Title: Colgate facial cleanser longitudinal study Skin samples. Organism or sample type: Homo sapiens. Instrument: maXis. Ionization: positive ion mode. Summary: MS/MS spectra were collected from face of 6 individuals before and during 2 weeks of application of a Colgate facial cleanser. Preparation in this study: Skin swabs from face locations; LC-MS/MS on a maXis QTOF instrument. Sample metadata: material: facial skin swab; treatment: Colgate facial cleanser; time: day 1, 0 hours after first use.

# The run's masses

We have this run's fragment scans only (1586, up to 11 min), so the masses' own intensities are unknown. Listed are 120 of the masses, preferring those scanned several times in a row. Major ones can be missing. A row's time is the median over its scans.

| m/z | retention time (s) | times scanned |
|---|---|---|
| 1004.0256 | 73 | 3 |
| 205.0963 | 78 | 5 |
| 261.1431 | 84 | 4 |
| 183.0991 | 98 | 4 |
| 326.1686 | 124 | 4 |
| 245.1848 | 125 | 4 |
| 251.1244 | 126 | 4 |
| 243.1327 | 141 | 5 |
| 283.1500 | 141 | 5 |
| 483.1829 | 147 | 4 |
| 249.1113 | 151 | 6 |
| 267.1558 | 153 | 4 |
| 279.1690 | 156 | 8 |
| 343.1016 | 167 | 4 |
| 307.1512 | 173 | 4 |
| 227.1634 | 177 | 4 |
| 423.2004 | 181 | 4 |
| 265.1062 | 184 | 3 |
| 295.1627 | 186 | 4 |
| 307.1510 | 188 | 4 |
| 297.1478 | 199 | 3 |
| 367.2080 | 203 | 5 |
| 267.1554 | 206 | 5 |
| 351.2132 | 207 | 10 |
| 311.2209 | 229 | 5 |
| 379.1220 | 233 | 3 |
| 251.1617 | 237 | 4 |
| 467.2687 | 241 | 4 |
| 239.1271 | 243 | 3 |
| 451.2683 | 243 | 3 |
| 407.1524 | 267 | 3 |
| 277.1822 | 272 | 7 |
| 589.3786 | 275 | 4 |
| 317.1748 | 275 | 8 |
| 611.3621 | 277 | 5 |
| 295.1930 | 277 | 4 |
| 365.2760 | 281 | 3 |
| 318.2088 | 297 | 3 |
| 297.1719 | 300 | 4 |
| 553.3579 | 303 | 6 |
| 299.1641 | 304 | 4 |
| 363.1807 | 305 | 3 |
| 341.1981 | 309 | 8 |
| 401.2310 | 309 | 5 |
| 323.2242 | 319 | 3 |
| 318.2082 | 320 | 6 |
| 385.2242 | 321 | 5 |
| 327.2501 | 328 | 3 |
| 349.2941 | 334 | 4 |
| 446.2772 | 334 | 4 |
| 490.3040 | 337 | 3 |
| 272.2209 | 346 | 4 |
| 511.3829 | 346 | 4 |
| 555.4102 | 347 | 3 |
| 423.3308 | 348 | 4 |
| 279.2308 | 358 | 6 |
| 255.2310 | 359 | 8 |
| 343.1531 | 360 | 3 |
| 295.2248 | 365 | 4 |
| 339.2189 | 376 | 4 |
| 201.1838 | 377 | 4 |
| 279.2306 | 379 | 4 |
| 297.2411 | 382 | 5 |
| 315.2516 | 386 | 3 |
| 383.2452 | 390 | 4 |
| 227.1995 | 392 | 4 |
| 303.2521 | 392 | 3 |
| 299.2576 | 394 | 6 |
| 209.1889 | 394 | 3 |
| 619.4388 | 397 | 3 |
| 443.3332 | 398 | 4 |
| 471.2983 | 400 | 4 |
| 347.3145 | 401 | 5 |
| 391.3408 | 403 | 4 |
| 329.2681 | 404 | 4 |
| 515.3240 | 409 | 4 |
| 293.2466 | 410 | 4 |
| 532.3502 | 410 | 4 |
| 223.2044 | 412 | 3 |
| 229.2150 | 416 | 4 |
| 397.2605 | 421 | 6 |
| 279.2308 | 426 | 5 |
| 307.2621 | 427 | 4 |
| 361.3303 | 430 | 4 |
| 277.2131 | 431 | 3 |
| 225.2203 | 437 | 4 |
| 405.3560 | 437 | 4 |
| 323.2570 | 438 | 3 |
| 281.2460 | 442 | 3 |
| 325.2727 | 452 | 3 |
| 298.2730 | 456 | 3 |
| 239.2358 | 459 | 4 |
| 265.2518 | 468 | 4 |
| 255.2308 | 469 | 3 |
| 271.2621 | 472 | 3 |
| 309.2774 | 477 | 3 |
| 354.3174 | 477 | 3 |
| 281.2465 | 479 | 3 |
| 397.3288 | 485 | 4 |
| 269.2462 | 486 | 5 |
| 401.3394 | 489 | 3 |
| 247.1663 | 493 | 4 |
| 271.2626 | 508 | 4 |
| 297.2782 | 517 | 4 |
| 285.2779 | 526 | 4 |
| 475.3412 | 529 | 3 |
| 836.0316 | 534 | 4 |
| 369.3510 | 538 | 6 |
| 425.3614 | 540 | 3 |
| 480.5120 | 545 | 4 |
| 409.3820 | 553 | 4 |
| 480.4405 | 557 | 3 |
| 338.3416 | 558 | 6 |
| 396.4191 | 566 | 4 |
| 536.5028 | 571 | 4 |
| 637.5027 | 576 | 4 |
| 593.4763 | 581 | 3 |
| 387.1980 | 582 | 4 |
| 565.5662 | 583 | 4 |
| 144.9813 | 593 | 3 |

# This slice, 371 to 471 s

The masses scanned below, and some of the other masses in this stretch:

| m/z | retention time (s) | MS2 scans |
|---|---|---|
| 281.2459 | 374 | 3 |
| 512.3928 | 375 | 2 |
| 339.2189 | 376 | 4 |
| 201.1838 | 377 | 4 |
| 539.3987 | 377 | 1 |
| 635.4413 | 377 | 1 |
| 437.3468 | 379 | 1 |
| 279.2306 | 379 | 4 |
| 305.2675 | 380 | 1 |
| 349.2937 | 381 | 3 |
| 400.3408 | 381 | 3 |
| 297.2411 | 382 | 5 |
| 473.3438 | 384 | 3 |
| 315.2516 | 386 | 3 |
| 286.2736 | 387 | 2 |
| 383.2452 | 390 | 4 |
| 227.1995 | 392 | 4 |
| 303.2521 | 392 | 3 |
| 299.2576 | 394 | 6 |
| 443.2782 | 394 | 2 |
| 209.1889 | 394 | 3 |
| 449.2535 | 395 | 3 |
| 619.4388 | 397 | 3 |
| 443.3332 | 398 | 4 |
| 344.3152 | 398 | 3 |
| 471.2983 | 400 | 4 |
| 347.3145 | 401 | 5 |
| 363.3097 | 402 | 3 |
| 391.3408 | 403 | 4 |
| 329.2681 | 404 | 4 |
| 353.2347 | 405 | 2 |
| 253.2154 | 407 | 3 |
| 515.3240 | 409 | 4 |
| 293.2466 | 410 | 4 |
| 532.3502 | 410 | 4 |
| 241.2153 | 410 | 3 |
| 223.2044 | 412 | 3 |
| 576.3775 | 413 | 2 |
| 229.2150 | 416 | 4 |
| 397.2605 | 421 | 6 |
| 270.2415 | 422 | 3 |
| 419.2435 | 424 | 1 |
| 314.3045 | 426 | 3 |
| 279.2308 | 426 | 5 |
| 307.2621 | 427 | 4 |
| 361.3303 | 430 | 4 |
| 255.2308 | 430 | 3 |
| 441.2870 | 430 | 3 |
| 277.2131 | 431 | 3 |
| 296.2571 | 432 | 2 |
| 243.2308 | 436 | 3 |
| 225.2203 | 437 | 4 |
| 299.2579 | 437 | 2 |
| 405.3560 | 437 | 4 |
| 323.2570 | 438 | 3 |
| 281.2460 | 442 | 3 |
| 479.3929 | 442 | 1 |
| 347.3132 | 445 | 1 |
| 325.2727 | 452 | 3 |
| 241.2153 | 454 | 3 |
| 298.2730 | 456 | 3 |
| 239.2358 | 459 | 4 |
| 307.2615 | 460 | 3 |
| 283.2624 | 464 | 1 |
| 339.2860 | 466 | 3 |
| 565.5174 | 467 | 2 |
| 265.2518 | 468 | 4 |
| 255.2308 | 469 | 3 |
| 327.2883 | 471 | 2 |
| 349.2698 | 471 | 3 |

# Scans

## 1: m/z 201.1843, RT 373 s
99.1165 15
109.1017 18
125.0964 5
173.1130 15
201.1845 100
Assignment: Ion formula C12H25O2+; adduct and structure open. Confidence 0.96.
Candidates for C12H24O2 [M+H]+, with the chance of each: 2,4,4,6-tetramethyl-2-(2-methylpropyl)-1,3-dioxane, CC(C)CC1(C)OC(C)CC(C)(C)O1 (18%); 2,6-dimethyldecanoic acid, CCCCC(C)CCCC(C)C(=O)O (4%); Stigmolone, CC(C)CC(=O)C(C)CCC(C)(C)O (3%); not listed (75%)

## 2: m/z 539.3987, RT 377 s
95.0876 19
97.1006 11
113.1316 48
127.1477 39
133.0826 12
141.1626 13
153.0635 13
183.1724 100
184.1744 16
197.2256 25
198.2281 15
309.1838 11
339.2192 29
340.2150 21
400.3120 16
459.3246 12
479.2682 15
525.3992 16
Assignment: Low-mass fragments fit 141.1626 C10H21+, 127.1477 C9H19+, 113.1316 C8H17+, 97.1006 C7H13+.

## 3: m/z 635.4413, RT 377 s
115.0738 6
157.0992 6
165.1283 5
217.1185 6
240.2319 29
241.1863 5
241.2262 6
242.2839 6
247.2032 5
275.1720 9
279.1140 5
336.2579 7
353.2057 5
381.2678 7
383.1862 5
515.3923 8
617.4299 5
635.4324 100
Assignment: Neutral losses: H2O to 617.4299. Low-mass fragments fit 165.1283 C11H17O+.

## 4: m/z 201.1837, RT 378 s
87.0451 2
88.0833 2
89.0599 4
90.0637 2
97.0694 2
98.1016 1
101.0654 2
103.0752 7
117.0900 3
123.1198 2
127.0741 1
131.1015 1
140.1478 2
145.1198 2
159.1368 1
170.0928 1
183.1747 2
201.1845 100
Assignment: C12H25O2+; most likely C12H24O2 as [M+H]+. No structure assigned.

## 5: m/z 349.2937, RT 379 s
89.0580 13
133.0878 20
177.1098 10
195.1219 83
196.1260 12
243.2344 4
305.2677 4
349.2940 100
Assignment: C19H41O5+; most likely C19H40O5 as [M+H]+. No structure assigned. A better scan would help confirm this. Confidence 0.87.
Candidates for C19H40O5 [M+H]+, with the chance of each: 2-[2-[2-(2-undecoxyethoxy)ethoxy]ethoxy]ethanol, CCCCCCCCCCCOCCOCCOCCOCCO (30%); 2-[2-[2-[2-(2-methyldecoxy)ethoxy]ethoxy]ethoxy]ethanol, CCCCCCCCC(C)COCCOCCOCCOCCO (5%); 2-[2-[2-[2-(3-methyldecoxy)ethoxy]ethoxy]ethoxy]ethanol, CCCCCCCC(C)CCOCCOCCOCCOCCO (5%); 2-[2-[2-(2-undecan-5-yloxyethoxy)ethoxy]ethoxy]ethanol, CCCCCCC(CCCC)OCCOCCOCCOCCO (5%); not listed (55%)

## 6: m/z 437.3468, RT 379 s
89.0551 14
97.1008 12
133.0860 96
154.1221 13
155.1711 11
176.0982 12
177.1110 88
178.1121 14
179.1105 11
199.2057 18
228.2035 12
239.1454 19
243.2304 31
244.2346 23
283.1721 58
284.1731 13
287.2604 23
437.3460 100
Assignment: Best ion formula, uncertain: C23H49O7+.

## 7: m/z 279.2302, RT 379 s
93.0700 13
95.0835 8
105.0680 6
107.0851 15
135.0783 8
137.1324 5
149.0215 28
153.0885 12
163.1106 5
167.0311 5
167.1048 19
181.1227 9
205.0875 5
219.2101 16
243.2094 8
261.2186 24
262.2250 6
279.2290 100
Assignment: Ion formula C18H31O2+; adduct and structure open. A better scan would help confirm this.

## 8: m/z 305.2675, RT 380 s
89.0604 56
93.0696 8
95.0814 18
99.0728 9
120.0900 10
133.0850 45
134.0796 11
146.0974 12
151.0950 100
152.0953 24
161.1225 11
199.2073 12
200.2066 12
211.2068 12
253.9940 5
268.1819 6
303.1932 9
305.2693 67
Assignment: C17H37O4+; most likely C17H36O4 as [M+H]+. No structure assigned. Confidence 0.85.

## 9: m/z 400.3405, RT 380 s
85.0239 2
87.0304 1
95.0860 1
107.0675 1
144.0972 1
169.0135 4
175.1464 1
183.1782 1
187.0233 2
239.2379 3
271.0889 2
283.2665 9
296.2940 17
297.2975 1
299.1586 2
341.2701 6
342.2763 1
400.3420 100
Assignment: Ion formula C23H46NO4+; adduct and structure open. Confidence 0.94.

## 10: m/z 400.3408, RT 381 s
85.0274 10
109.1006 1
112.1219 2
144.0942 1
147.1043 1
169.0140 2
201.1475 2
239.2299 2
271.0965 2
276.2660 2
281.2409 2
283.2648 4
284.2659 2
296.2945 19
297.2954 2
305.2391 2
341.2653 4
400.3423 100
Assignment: Ion formula C23H46NO4+; adduct and structure open. Confidence 0.98.

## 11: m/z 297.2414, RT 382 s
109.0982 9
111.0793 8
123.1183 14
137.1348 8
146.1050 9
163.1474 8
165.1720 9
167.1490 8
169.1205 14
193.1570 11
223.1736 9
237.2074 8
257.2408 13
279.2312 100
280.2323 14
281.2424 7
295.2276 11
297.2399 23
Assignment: Ion formula C18H33O3+; adduct and structure open. Confidence 0.99.

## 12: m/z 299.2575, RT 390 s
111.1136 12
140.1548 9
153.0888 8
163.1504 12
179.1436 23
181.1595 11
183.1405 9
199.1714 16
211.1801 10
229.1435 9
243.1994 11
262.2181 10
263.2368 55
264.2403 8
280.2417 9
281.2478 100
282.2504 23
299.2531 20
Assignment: Ion formula C18H35O3+; adduct and structure open. Confidence 0.99.
Candidates for C18H34O3 [M+H]+, with the chance of each: FA 18:1+1O, CCCCCCCCC1OC1CCCCCCCC(=O)O (24%); not listed (76%)

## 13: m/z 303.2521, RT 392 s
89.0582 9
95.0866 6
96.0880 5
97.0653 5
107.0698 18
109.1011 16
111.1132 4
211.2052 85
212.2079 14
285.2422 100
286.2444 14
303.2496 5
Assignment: Level 3: C17H34O4 | [M+H]+ | MG 14:0 or isomer.

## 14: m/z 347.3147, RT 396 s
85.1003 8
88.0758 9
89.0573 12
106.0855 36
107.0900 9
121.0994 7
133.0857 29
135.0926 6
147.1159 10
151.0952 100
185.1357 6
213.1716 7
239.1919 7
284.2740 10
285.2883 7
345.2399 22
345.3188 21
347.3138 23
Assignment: C20H43O4+; most likely C20H42O4 as [M+H]+. No structure assigned. Confidence 0.92.
Candidates for C20H42O4 [M+H]+, with the chance of each: 2-[2-(2-tetradecoxyethoxy)ethoxy]ethanol, CCCCCCCCCCCCCCOCCOCCOCCO (38%); 1-[2-[2-(2-hexoxyethoxy)ethoxy]ethoxy]octane, CCCCCCCCOCCOCCOCCOCCCCCC (7%); 2-[2-(2-tetradecan-2-yloxyethoxy)ethoxy]ethanol, CCCCCCCCCCCCC(C)OCCOCCOCCO (4%); not listed (51%)

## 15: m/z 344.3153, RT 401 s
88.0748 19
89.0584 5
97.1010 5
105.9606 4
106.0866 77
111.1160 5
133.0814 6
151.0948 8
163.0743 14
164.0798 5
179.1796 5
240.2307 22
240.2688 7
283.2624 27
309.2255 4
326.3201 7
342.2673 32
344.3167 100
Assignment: C20H42NO3+; most likely C20H41NO3 as [M+H]+. No structure assigned. Confidence 0.95.
Candidates for C20H41NO3 [M+H]+, with the chance of each: N,N-bis(2-hydroxyethyl)hexadecanamide, CCCCCCCCCCCCCCCC(=O)N(CCO)CCO (38%); not listed (62%)

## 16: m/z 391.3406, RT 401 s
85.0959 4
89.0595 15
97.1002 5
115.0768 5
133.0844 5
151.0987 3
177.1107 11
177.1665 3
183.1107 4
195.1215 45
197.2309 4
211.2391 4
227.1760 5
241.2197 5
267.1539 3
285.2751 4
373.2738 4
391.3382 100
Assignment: C22H47O5+; most likely C22H46O5 as [M+H]+. No structure assigned. Confidence 0.91.
Candidates for C22H46O5 [M+H]+, with the chance of each: 2-[2-[2-(2-tetradecoxyethoxy)ethoxy]ethoxy]ethanol, CCCCCCCCCCCCCCOCCOCCOCCOCCO (38%); 2-[2-[2-(2-tetradecan-7-yloxyethoxy)ethoxy]ethoxy]ethanol, CCCCCCCC(CCCCCC)OCCOCCOCCOCCO (6%); 2-[2-[2-(2-tetradecan-6-yloxyethoxy)ethoxy]ethoxy]ethanol, CCCCCCCCC(CCCCC)OCCOCCOCCOCCO (6%); 1-[2-[2-[2-(2-hexoxyethoxy)ethoxy]ethoxy]ethoxy]octane, CCCCCCCCOCCOCCOCCOCCOCCCCCC (6%); 1-[2-[2-[2-(2-heptoxyethoxy)ethoxy]ethoxy]ethoxy]heptane, CCCCCCCOCCOCCOCCOCCOCCCCCCC (4%); not listed (40%)

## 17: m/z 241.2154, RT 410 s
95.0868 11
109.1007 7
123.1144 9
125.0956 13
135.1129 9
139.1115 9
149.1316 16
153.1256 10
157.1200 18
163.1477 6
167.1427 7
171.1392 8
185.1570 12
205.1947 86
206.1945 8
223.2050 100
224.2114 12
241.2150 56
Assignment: C15H29O2+; most likely C15H28O2 as [M+H]+. No structure assigned. Confidence 0.92.

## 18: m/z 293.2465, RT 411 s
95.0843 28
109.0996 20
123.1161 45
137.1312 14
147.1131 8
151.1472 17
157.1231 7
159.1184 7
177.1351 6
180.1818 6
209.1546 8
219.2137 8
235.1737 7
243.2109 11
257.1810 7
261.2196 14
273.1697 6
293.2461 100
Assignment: Ion formula C19H33O2+; adduct and structure open. Confidence 1.00.

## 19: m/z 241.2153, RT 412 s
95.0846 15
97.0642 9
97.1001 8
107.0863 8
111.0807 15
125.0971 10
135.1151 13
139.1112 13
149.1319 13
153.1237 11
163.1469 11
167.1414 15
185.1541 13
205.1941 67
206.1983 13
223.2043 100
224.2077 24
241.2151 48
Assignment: C15H29O2+; most likely C15H28O2 as [M+H]+. No structure assigned. Confidence 0.93.

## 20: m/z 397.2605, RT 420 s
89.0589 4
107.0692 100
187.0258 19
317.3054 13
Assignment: Tentatively 2-(2-pentadecoxyethoxy)ethyl hydrogen sulfate, CCCCCCCCCCCCCCCOCCOCCOS(=O)(=O)O or a related isomer (C19H40O6S, [M+H]+). Confidence 0.62.

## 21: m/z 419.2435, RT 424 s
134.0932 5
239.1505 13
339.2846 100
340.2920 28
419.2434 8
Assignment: Appears at about the same time as scan 20, and the two masses fit one molecule, C19H40O6S, as [M+H]+ there and [M+Na]+ here. The ion is then C19H40NaO6S+.
Candidates for C19H40O6S [M+Na]+, with the chance of each: 2-(2-pentadecoxyethoxy)ethyl hydrogen sulfate, CCCCCCCCCCCCCCCOCCOCCOS(=O)(=O)O (20%); 1,3-bis(2-ethylhexoxy)propan-2-yl hydrogen sulfate, CCCCC(CC)COCC(COCC(CC)CCCC)OS(=O)(=O)O (7%); [(2R)-3-hexadecoxy-2-hydroxypropyl] hydrogen sulfate, CCCCCCCCCCCCCCCCOCC(O)COS(=O)(=O)O (6%); 1,3-bis(6-methylheptoxy)propan-2-yl hydrogen sulfate, CC(C)CCCCCOCC(COCCCCCC(C)C)OS(=O)(=O)O (5%); not listed (62%)

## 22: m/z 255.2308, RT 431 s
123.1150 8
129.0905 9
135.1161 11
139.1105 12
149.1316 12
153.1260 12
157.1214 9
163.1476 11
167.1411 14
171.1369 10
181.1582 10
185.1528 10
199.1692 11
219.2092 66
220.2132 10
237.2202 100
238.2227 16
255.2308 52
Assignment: Ion formula C16H31O2+; adduct and structure open. Confidence 1.00.

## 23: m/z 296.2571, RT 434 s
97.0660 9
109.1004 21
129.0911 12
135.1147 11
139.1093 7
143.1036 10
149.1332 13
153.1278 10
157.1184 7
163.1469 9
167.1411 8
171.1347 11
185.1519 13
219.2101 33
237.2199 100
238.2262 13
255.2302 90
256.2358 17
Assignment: Ion formula C18H34NO2+; adduct and structure open. This ion alone may not settle the call. Confidence 0.98.

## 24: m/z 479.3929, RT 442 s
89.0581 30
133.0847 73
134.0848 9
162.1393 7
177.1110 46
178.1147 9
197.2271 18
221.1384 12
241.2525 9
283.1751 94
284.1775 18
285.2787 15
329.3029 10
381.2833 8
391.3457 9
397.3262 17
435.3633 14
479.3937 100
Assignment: C26H55O7+; most likely C26H54O7 as [M+H]+. No structure assigned. Confidence 0.94.
Candidates for C26H54O7 [M+H]+, with the chance of each: 3,6,9,12,15,18-Hexaoxadotriacontan-1-ol, CCCCCCCCCCCCCCOCCOCCOCCOCCOCCOCCO (47%); not listed (53%)

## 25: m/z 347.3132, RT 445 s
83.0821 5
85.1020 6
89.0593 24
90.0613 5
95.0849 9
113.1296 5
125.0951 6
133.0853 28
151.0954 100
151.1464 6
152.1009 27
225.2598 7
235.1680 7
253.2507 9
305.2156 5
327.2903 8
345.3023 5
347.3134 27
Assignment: C20H43O4+; most likely C20H42O4 as [M+H]+. No structure assigned. Confidence 0.93.
Candidates for C20H42O4 [M+H]+, with the chance of each: 2-[2-(2-tetradecoxyethoxy)ethoxy]ethanol, CCCCCCCCCCCCCCOCCOCCOCCO (58%); not listed (42%)

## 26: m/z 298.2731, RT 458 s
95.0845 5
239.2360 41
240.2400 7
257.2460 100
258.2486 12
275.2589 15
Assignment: Ion formula C18H36NO2+; adduct and structure open. Confidence 0.95.

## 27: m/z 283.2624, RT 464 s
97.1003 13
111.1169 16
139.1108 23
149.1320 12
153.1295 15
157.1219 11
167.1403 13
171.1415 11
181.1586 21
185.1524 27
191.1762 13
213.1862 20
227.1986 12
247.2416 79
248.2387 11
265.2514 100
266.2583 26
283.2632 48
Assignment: Ion formula C18H35O2+; adduct and structure open. Confidence 1.00.

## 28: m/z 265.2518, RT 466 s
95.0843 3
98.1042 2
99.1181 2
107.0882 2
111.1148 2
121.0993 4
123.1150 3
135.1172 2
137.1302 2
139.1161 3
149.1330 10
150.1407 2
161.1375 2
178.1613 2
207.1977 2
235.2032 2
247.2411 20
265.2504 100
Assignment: Ion formula C18H33O+; adduct and structure open. Confidence 0.99.

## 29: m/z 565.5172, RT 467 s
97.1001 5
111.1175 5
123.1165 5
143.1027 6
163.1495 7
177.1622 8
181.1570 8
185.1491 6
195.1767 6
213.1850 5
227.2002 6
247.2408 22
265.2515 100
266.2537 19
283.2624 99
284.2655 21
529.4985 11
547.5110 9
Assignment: Ion formula C36H69O4+; adduct and structure open. Confidence 1.00.

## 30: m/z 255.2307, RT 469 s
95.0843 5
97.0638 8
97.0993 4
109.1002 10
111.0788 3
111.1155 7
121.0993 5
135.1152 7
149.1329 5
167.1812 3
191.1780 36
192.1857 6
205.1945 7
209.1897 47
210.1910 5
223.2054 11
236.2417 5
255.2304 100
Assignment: Ion formula C16H31O2+; adduct and structure open. Confidence 1.00. Class: Fatty Acyls.

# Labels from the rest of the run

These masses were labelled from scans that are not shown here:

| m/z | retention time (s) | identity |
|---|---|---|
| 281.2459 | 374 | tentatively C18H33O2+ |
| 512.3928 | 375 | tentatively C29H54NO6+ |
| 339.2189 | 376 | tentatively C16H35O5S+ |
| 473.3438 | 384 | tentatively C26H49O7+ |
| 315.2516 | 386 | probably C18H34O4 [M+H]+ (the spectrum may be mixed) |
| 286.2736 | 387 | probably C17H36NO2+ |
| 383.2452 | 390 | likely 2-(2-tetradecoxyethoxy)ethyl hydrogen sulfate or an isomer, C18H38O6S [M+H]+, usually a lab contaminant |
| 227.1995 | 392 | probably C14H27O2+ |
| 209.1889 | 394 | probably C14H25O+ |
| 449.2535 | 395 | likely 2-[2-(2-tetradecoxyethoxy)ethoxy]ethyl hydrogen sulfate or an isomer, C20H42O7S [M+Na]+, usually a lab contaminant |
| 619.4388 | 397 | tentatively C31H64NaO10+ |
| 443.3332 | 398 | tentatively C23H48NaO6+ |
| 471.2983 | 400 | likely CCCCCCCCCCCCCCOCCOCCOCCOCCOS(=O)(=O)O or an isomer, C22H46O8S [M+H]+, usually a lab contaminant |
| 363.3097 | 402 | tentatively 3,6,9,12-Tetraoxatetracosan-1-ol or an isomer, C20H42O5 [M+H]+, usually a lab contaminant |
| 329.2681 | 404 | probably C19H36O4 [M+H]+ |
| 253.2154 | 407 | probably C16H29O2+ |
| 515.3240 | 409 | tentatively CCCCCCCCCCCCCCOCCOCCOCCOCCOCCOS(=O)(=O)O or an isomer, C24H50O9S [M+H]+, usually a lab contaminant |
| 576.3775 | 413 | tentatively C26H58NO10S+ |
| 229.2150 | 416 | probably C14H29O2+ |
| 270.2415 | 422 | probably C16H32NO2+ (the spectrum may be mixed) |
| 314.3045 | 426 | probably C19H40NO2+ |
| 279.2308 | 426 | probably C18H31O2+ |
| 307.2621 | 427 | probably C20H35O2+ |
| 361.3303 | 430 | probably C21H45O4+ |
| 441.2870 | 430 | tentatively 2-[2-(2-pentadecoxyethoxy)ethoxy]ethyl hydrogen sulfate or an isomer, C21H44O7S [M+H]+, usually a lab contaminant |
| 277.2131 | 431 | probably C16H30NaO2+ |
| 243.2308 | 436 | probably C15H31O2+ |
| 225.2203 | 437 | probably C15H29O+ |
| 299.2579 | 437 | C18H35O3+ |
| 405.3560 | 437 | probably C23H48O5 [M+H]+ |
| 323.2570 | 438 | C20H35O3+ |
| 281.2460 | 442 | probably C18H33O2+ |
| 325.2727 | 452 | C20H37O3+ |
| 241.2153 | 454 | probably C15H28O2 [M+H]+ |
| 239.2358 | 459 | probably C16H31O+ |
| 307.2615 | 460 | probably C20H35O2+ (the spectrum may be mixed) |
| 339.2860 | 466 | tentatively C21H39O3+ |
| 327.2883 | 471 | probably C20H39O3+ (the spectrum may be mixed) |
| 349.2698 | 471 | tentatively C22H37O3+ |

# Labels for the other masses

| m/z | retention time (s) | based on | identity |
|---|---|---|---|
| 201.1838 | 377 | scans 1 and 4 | probably C12H24O2 [M+H]+ |
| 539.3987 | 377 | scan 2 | unlabelled |
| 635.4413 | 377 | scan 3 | unlabelled |
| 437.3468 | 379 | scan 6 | tentatively C23H49O7+ |
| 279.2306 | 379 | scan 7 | probably C18H31O2+ |
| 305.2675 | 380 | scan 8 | probably C17H36O4 [M+H]+ |
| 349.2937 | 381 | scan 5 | probably C19H40O5 [M+H]+ |
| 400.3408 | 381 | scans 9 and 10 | C23H46NO4+ |
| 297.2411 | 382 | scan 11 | C18H33O3+ |
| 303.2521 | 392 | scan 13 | tentatively MG 14:0 or an isomer, C17H34O4 [M+H]+ |
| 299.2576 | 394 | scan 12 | C18H35O3+ |
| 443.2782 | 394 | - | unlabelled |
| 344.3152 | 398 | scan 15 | probably C20H41NO3 [M+H]+ |
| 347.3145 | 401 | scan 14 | probably C20H42O4 [M+H]+ |
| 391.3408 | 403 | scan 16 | probably C22H46O5 [M+H]+ |
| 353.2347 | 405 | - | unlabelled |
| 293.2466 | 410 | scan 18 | C19H33O2+ |
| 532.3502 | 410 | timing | probably [M+NH4]+ of the molecule that gives 515.3240 (tentatively CCCCCCCCCCCCCCOCCOCCOCCOCCOCCOS(=O)(=O)O or an isomer), usually a lab contaminant |
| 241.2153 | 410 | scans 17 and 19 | probably C15H28O2 [M+H]+ |
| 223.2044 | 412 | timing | probably [M+H-H2O]+ of the molecule that gives 241.2153 (C15H28O2) |
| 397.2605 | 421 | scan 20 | tentatively 2-(2-pentadecoxyethoxy)ethyl hydrogen sulfate or an isomer, C19H40O6S [M+H]+, usually a lab contaminant |
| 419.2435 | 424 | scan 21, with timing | probably [M+Na]+ of the molecule that gives 397.2605 (C19H40O6S), usually a lab contaminant |
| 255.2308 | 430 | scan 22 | C16H31O2+ |
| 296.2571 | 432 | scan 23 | probably C18H34NO2+ |
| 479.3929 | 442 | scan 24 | probably C26H54O7 [M+H]+, in a PEG-type series, so probably a contaminant |
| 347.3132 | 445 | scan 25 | probably C20H42O4 [M+H]+, in a PEG-type series, so probably a contaminant |
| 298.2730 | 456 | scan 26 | C18H36NO2+ |
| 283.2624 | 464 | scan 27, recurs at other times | C18H35O2+ (perhaps background, or a peak's tail) |
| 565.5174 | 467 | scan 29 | C36H69O4+ |
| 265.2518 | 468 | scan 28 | C18H33O+ |
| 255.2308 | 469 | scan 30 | C16H31O2+ |

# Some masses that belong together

- At 409 s, 2 masses probably come from one molecule, tentatively CCCCCCCCCCCCCCOCCOCCOCCOCCOCCOS(=O)(=O)O or an isomer (C24H50O9S), usually a lab contaminant: 515.3240 [M+H]+ and 532.3502 [M+NH4]+.
- At 410 s, 2 masses probably come from one molecule, C15H28O2: 241.2153 [M+H]+ and 223.2044 [M+H-H2O]+.
- At 421 s, 2 masses probably come from one molecule, tentatively 2-(2-pentadecoxyethoxy)ethyl hydrogen sulfate or an isomer (C19H40O6S), usually a lab contaminant: 397.2605 [M+H]+ and 419.2435 [M+Na]+.